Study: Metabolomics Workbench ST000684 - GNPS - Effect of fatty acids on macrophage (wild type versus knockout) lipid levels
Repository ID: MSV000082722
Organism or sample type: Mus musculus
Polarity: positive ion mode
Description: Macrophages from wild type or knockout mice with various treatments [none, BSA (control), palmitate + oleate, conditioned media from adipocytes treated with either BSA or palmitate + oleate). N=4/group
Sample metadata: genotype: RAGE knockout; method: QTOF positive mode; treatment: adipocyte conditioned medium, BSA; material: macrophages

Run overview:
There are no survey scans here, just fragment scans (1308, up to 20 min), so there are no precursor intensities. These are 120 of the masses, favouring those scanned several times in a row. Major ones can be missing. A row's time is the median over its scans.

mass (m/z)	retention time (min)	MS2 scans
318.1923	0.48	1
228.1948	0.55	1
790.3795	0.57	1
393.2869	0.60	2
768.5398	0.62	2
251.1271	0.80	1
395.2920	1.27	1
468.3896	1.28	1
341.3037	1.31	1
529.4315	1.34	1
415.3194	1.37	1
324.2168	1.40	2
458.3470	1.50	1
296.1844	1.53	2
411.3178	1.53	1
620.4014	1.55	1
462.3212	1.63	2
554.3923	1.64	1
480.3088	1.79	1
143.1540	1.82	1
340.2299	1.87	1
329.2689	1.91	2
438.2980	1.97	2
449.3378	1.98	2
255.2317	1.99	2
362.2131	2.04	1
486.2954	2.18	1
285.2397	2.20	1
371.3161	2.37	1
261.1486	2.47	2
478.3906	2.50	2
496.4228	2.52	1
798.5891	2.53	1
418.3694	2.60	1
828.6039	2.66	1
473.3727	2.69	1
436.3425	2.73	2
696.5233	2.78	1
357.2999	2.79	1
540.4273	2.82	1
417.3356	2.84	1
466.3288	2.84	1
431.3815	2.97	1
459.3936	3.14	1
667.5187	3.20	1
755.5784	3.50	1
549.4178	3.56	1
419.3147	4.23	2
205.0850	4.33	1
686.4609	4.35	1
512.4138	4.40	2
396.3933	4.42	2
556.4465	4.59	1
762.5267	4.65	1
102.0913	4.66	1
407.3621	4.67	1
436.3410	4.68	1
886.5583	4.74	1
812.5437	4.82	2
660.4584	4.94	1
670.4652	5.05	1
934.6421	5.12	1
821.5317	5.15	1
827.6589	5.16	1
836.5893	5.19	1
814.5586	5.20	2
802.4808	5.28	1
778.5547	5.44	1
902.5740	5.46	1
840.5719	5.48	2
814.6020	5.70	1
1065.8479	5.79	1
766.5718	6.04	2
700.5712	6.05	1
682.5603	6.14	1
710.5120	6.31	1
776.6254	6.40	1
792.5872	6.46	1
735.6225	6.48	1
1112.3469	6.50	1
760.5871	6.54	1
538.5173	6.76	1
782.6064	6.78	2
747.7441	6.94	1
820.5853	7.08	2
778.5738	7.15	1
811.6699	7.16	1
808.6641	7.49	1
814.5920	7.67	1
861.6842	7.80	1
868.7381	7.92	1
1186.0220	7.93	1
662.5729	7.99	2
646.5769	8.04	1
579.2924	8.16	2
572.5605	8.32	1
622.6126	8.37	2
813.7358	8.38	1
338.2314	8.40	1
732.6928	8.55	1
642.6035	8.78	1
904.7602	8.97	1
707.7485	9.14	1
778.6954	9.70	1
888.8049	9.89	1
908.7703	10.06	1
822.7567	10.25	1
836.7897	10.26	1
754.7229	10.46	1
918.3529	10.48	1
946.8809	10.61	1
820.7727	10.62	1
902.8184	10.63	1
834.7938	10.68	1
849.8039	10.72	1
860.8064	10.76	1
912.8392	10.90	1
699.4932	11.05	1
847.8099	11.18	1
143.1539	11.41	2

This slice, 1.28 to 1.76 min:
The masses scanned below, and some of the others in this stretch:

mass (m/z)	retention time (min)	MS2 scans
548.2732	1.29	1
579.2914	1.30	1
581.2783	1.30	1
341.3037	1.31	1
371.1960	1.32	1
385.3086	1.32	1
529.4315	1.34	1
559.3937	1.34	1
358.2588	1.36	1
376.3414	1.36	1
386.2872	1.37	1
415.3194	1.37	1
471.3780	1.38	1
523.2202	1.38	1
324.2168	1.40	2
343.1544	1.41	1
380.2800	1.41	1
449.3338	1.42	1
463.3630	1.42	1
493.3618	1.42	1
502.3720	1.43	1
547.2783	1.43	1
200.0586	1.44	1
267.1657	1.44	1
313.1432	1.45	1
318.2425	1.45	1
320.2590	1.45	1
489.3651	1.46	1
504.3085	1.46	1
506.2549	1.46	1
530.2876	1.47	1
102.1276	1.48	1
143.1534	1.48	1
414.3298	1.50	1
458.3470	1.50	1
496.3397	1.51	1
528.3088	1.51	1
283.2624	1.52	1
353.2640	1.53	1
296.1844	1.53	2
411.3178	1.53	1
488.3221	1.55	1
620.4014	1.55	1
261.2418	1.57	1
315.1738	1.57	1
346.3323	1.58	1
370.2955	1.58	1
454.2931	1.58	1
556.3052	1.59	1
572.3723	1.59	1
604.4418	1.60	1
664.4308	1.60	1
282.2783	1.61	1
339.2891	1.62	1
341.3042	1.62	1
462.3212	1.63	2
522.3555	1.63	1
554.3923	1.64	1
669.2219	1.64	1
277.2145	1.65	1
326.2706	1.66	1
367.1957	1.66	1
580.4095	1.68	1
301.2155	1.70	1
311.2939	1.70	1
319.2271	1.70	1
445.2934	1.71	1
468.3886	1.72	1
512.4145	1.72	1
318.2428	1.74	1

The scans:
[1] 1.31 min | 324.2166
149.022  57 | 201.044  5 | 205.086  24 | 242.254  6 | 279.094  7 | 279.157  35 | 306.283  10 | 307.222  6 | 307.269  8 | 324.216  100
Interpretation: Best ion formula, uncertain: C18H30NO4+. A better scan would help confirm this. Confidence 0.86.
Annotated peaks: 149.022 C8H5O3+; 279.157 C16H23O4+ (C2H7N lost); 324.216 C18H30NO4+ precursor

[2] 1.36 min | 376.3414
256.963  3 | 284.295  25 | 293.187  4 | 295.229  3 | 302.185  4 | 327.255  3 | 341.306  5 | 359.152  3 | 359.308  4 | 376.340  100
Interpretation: Best ion formula, uncertain: C21H46NO4+. Confidence 0.57.
Chance of each structure for C21H45NO4 [M+H]+: 5-(hexadecylamino)pentane-1,2,3,4-tetrol, CCCCCCCCCCCCCCCCNCC(O)C(O)C(O)CO (16%); none of these (84%)
Annotated peaks: 284.295 C18H38NO+ (C3H8O3 lost); 341.306 C21H41O3+ (H2O + NH3 lost); 376.340 C21H46NO4+ precursor

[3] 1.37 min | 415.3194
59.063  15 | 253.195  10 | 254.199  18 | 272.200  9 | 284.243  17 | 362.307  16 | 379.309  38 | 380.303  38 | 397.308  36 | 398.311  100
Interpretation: Best ion formula, uncertain: C27H43O3+.

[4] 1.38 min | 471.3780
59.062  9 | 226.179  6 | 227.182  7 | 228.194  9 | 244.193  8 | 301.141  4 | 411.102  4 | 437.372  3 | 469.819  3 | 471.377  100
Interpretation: No confident formula. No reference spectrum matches.

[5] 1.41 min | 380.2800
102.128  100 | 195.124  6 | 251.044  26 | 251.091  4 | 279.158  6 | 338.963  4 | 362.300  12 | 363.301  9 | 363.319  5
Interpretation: Small ions: 102.128 C6H16N+. Tentative formulas, best first: C22H38NO4+, score 0.45. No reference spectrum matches.

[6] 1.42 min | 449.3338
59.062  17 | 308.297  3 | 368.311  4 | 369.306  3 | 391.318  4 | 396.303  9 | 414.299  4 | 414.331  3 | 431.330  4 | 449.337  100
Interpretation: No confident formula. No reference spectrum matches.

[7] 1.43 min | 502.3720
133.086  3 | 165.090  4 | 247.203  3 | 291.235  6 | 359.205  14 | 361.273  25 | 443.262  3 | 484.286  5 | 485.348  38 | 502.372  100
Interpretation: No confident formula. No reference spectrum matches.

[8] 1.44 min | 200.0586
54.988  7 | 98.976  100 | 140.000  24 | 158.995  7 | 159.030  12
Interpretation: Likely calcium adduct ion: CaC7H14NO3+. Confidence 0.58.

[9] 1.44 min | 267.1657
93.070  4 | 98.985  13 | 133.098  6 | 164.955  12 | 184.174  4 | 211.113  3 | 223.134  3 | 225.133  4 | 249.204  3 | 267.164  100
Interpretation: No confident formula. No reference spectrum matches.

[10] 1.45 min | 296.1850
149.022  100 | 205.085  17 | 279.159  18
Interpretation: Likely Dibutyl phthalate, CCCCOC(=O)c1ccccc1C(=O)OCCCC or a close isomer (C16H22O4, [M+NH4]+). Confidence 0.90.
Chance of each structure for C16H22O4 [M+NH4]+: Dibutyl phthalate, CCCCOC(=O)c1ccccc1C(=O)OCCCC (45%); Diisobutyl phthalate, CC(C)COC(=O)c1ccccc1C(=O)OCC(C)C (3%); none of these (52%)
Annotated peaks: 149.022 C8H5O3+; 279.159 C16H23O4+ (NH3 lost)

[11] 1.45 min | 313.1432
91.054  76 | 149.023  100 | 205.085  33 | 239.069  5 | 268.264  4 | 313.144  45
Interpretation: Likely Benzyl butyl phthalate, CCCCOC(=O)c1ccccc1C(=O)OCc1ccccc1 or a close isomer (C19H20O4, [M+H]+). Confidence 0.81. Class: Benzene and substituted derivatives.
Chance of each structure for C19H20O4 [M+H]+: Benzyl butyl phthalate, CCCCOC(=O)c1ccccc1C(=O)OCc1ccccc1 (45%); none of these (55%)
Annotated peaks: 91.054 C7H7+; 149.023 C8H5O3+; 205.085 C12H13O3+; 239.069 C15H11O3+ (C4H10O lost); 313.144 C19H21O4+ precursor

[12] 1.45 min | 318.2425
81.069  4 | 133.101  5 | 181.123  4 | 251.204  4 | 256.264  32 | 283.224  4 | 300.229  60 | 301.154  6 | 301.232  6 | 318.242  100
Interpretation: The ion is C20H32NO2+.

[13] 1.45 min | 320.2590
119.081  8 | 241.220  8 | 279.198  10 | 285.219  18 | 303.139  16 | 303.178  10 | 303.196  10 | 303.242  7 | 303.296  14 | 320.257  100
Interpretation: The ion is C20H34NO2+.

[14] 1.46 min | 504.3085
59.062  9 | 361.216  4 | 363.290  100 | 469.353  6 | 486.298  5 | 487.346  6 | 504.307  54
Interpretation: Fragments are those of a lysophosphatidylethanolamine. Mass fits LPE 20:3, C25H46NO7P, as [M+H]+.
Annotated peaks: 363.290 C23H39O3+; 486.298 C25H45NO6P+ (H2O lost); 504.307 C25H47NO7P+ precursor

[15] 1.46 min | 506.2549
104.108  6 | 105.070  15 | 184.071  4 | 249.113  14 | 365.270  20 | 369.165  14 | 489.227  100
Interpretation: Best ion formula, uncertain: C30H36NO6+. Confidence 0.57.
Annotated peaks: 105.070 C8H9+; 249.113 C14H17O4+; 489.227 C30H33O6+ (NH3 lost)

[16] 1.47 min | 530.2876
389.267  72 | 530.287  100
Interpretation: The ion is C26H45NO8P+. Confidence 0.97. Class: Glycerophospholipids.
Annotated peaks: 389.267 C24H37O4+; 530.287 C26H45NO8P+ precursor

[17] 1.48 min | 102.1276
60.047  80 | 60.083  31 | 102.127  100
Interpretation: Best ion formula, uncertain: C6H16N+.

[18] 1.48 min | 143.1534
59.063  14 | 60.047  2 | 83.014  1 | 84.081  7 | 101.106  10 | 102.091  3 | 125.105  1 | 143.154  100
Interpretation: Likely formula C8H18N2 ([M+H]+, ion C8H19N2+).

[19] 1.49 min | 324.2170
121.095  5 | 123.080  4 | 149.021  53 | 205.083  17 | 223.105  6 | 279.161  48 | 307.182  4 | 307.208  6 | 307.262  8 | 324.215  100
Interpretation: Best ion formula, uncertain: C18H30NO4+. This spectrum alone may not be enough to confirm it.

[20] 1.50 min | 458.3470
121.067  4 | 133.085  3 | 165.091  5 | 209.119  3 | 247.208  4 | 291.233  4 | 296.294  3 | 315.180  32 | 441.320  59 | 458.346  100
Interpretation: Likely formula C25H44O6 ([M+NH4]+, ion C25H48NO6+). Confidence 0.98.
Chance of each structure for C25H44O6 [M+NH4]+: CCCCCCC(C)(C)c1ccc(OCCOCCOCCOCCOCCO)cc1 (50%); CCCCCCCCCc1ccc(OCCOCCOCCOCCOCCO)cc1 (6%); CCC(C)CCC(CC)c1ccc(OCCOCCOCCOCCOCCO)cc1 (4%); CCCCCC(C)(CC)c1ccc(OCCOCCOCCOCCOCCO)cc1 (4%); none of these (36%)
Annotated peaks: 165.091 C10H13O2+; 296.294 C19H38NO+; 315.180 C16H27O6+; 441.320 C25H45O6+ (NH3 lost); 458.346 C25H48NO6+ precursor

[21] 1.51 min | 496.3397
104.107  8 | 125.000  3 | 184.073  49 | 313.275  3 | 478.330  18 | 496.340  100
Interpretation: Lipid: LPC 16:0 (C24H50NO7P, [M+H]+). Branching and the place of the chain on the backbone are not determined.
Annotated peaks: 104.107 C5H14NO+; 125.000 C2H6O4P+; 184.073 C5H15NO4P+; 313.275 C19H37O3+; 478.330 C24H49NO6P+ (H2O lost); 496.340 C24H51NO7P+ precursor

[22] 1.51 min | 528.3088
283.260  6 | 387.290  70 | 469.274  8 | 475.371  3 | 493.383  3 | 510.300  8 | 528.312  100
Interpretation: Level 3: LPE 22:5 | C27H46NO7P | [M+H]+.
Annotated peaks: 387.290 C25H39O3+; 510.300 C27H45NO6P+ (H2O lost); 528.312 C27H47NO7P+ precursor

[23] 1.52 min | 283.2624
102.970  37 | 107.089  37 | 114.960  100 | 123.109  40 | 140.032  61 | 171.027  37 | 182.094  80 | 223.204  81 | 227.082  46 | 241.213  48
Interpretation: No confident formula. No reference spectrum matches.

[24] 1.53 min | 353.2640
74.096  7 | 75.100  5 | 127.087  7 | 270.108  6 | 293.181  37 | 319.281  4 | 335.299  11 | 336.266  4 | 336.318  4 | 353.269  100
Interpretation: Small ions: 127.087 C6H11N2O+, 74.096 C4H12N+. No confident formula. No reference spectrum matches.

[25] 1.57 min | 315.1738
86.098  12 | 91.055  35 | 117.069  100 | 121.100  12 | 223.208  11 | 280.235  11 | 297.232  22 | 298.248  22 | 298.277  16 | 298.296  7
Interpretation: Small ions: 91.055 C7H7+. No confident formula. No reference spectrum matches.

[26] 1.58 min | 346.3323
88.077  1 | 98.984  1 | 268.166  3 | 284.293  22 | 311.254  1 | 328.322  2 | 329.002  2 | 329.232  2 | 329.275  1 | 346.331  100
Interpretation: Best ion formula, uncertain: C20H44NO3+. Confidence 0.88.
Annotated peaks: 284.293 C18H38NO+ (C2H6O2 lost); 328.322 C20H42NO2+ (H2O lost); 346.331 C20H44NO3+ precursor

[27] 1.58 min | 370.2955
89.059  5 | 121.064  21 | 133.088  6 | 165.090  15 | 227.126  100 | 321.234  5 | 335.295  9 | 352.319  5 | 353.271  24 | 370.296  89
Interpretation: Tentatively CCCCCCC(C)(C)c1ccc(OCCOCCOCCO)cc1 or a related isomer (C21H36O4, [M+NH4]+). Confidence 0.51.
Chance of each structure for C21H36O4 [M+NH4]+: CCCCCCC(C)(C)c1ccc(OCCOCCOCCO)cc1 (43%); 2-[2-[2-(4-nonylphenoxy)ethoxy]ethoxy]ethanol, CCCCCCCCCc1ccc(OCCOCCOCCO)cc1 (3%); none of these (54%)
Annotated peaks: 121.064 C8H9O+; 165.090 C10H13O2+; 227.126 C12H19O4+; 370.296 C21H40NO4+ precursor

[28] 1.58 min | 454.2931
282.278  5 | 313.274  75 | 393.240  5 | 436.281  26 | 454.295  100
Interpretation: lysophosphatidylethanolamine; LPE 16:0; C21H44NO7P; [M+H]+.
Annotated peaks: 282.278 C18H36NO+; 313.274 C19H37O3+; 393.240 C19H38O6P+ (C2H7NO lost); 436.281 C21H43NO6P+ (H2O lost); 454.295 C21H45NO7P+ precursor

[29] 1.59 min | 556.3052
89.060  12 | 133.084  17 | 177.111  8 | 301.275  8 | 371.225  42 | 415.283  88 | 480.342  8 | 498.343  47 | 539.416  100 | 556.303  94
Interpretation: Best ion formula, uncertain: C28H47NO8P+.

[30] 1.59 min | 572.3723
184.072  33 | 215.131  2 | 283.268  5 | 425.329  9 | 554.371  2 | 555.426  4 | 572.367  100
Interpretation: Likely formula C30H54NO7P ([M+H]+, ion C30H55NO7P+). Confidence 0.84. Class: Glycerophospholipids.
Annotated peaks: 425.329 C28H43NO2+•; 572.367 C30H55NO7P+ precursor

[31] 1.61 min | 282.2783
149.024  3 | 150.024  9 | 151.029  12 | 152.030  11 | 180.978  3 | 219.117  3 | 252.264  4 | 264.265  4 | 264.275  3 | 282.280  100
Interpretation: Best ion formula, uncertain: C18H36NO+.

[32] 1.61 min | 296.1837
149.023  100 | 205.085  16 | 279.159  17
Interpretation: Likely Dibutyl phthalate, CCCCOC(=O)c1ccccc1C(=O)OCCCC or a close isomer (C16H22O4, [M+NH4]+). Confidence 0.90.
Chance of each structure for C16H22O4 [M+NH4]+: Dibutyl phthalate, CCCCOC(=O)c1ccccc1C(=O)OCCCC (45%); Diisobutyl phthalate, CC(C)COC(=O)c1ccccc1C(=O)OCC(C)C (3%); none of these (52%)
Annotated peaks: 149.023 C8H5O3+; 279.159 C16H23O4+ (NH3 lost)

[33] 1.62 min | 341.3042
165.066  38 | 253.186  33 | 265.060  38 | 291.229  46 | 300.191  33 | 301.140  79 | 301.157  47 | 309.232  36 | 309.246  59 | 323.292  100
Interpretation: Best ion formula, uncertain: C21H41O3+.

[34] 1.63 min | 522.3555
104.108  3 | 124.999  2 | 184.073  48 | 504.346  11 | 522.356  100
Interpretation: lysophosphatidylcholine; LPC 18:1; C26H52NO7P; [M+H]+.
Annotated peaks: 104.108 C5H14NO+; 124.999 C2H6O4P+; 184.073 C5H15NO4P+; 504.346 C26H51NO6P+ (H2O lost); 522.356 C26H53NO7P+ precursor

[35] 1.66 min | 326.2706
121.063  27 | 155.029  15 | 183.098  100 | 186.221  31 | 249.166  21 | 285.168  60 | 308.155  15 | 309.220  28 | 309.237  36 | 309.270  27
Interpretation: Best ion formula, uncertain: C19H36NO3+.

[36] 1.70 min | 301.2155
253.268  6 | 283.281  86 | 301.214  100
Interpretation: The ion is C20H29O2+. Another ion of the same compound would help confirm this.

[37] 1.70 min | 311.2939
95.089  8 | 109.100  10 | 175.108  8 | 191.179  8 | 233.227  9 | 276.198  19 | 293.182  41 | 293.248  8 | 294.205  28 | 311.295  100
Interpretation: Best ion formula, uncertain: C20H39O2+.

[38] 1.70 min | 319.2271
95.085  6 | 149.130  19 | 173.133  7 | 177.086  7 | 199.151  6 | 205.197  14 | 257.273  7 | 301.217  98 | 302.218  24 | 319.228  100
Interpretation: The ion is C20H31O3+. Confidence 1.00.
Annotated peaks: 95.085 C7H11+; 173.133 C13H17+; 301.217 C20H29O2+ (H2O lost); 319.228 C20H31O3+ precursor

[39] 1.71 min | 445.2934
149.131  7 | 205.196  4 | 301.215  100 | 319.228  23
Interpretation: Best ion formula, uncertain: C27H41O5+. Confidence 0.57.
Annotated peaks: 205.196 C15H25+; 301.215 C20H29O2+; 319.228 C20H31O3+

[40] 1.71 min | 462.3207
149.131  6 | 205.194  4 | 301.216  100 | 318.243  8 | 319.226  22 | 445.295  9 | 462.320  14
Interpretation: The ion is C27H44NO5+. Confidence 0.99.
Annotated peaks: 149.131 C11H17+; 205.194 C15H25+; 301.216 C20H29O2+; 318.243 C20H32NO2+; 319.226 C20H31O3+; 445.295 C27H41O5+ (NH3 lost); 462.320 C27H44NO5+ precursor

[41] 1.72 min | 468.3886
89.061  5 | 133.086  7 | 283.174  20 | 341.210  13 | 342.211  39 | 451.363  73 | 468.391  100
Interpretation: Best ion formula, uncertain: C24H54NO7+. This spectrum alone may not be enough to confirm it. Confidence 0.77.
Chance of each structure for C24H50O7 [M+NH4]+: CCCCCCCCCCOCC(C)OCC(C)OCCOCCOCCOCCO (in silico) (11%); none of these (89%)
Annotated peaks: 283.174 C12H27O7+; 451.363 C24H51O7+ (NH3 lost); 468.391 C24H54NO7+ precursor

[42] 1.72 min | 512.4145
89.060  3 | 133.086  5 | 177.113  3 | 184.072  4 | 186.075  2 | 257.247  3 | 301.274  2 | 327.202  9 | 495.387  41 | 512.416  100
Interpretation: Best ion formula, uncertain: C26H58NO8+. A better scan would help confirm this. Confidence 0.68.
Chance of each structure for C26H54O8 [M+NH4]+: Dodecylheptaglycol, CCCCCCCCCCCCOCCOCCOCCOCCOCCOCCOCCO (11%); CCCCCCCCCCC(C)OCCOCCOCCOCCOCCOCCOCCO (in silico) (4%); CCCCCCCC(CCCC)OCCOCCOCCOCCOCCOCCOCCO (4%); none of these (81%)
Annotated peaks: 89.060 C4H9O2+; 133.086 C6H13O3+; 186.075 C8H12NO4+; 257.247 C16H33O2+; 327.202 C14H31O8+; 495.387 C26H55O8+ (NH3 lost); 512.416 C26H58NO8+ precursor

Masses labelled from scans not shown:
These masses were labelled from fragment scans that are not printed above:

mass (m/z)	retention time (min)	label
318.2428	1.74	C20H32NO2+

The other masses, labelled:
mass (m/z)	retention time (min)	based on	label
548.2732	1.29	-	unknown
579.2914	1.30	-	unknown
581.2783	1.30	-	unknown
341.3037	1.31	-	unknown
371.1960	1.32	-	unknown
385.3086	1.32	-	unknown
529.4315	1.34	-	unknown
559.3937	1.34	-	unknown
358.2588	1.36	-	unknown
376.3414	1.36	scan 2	tentatively C21H46NO4+
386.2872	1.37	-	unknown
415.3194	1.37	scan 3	tentatively C27H43O3+
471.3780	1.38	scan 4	unknown
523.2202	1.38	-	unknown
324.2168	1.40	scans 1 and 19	tentatively C18H30NO4+
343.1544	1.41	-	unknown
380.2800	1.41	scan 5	unknown
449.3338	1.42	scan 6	unknown
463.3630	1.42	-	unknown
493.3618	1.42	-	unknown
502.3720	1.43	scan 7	unknown
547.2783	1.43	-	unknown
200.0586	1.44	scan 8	probably a calcium adduct ion
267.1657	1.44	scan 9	unknown
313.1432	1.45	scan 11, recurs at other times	likely Benzyl butyl phthalate or an isomer, C19H20O4 [M+H]+, usually a lab contaminant (perhaps background, or a peak's tail)
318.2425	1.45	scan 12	probably C20H32NO2+
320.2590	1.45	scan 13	probably C20H34NO2+
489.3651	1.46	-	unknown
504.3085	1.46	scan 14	LPE 20:3, C25H46NO7P [M+H]+
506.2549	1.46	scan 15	tentatively C30H36NO6+
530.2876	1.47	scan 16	C26H45NO8P+
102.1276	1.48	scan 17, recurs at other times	tentatively C6H16N+ (perhaps background, or a peak's tail)
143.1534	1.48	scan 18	probably C8H18N2 [M+H]+
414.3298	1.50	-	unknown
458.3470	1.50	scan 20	probably C25H44O6 [M+NH4]+
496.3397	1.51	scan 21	LPC 16:0, C24H50NO7P [M+H]+
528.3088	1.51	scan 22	LPE 22:5, C27H46NO7P [M+H]+
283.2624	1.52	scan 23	unknown
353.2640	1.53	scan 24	unknown
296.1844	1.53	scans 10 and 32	likely Dibutyl phthalate or an isomer, C16H22O4 [M+NH4]+, usually a lab contaminant
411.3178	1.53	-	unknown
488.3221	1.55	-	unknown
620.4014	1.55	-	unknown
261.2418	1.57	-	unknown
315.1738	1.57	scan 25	unknown
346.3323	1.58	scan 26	tentatively C20H44NO3+
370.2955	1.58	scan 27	tentatively CCCCCCC(C)(C)c1ccc(OCCOCCOCCO)cc1 or an isomer, C21H36O4 [M+NH4]+, usually a lab contaminant
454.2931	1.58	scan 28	LPE 16:0, C21H44NO7P [M+H]+
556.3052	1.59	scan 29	tentatively C28H47NO8P+
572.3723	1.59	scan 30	probably C30H54NO7P [M+H]+
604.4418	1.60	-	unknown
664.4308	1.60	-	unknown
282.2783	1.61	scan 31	tentatively C18H36NO+
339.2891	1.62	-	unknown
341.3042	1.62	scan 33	tentatively C21H41O3+
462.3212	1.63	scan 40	C27H44NO5+
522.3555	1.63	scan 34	LPC 18:1, C26H52NO7P [M+H]+
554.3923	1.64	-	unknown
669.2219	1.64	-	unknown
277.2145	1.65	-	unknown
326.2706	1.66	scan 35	tentatively C19H36NO3+
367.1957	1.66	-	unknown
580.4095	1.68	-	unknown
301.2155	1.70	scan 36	probably C20H29O2+
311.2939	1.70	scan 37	tentatively C20H39O2+
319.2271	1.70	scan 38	C20H31O3+
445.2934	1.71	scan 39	tentatively C27H41O5+
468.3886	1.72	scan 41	tentatively C24H54NO7+, in a PEG-type series, so probably a contaminant
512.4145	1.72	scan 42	tentatively C26H58NO8+, in a PEG-type series, so probably a contaminant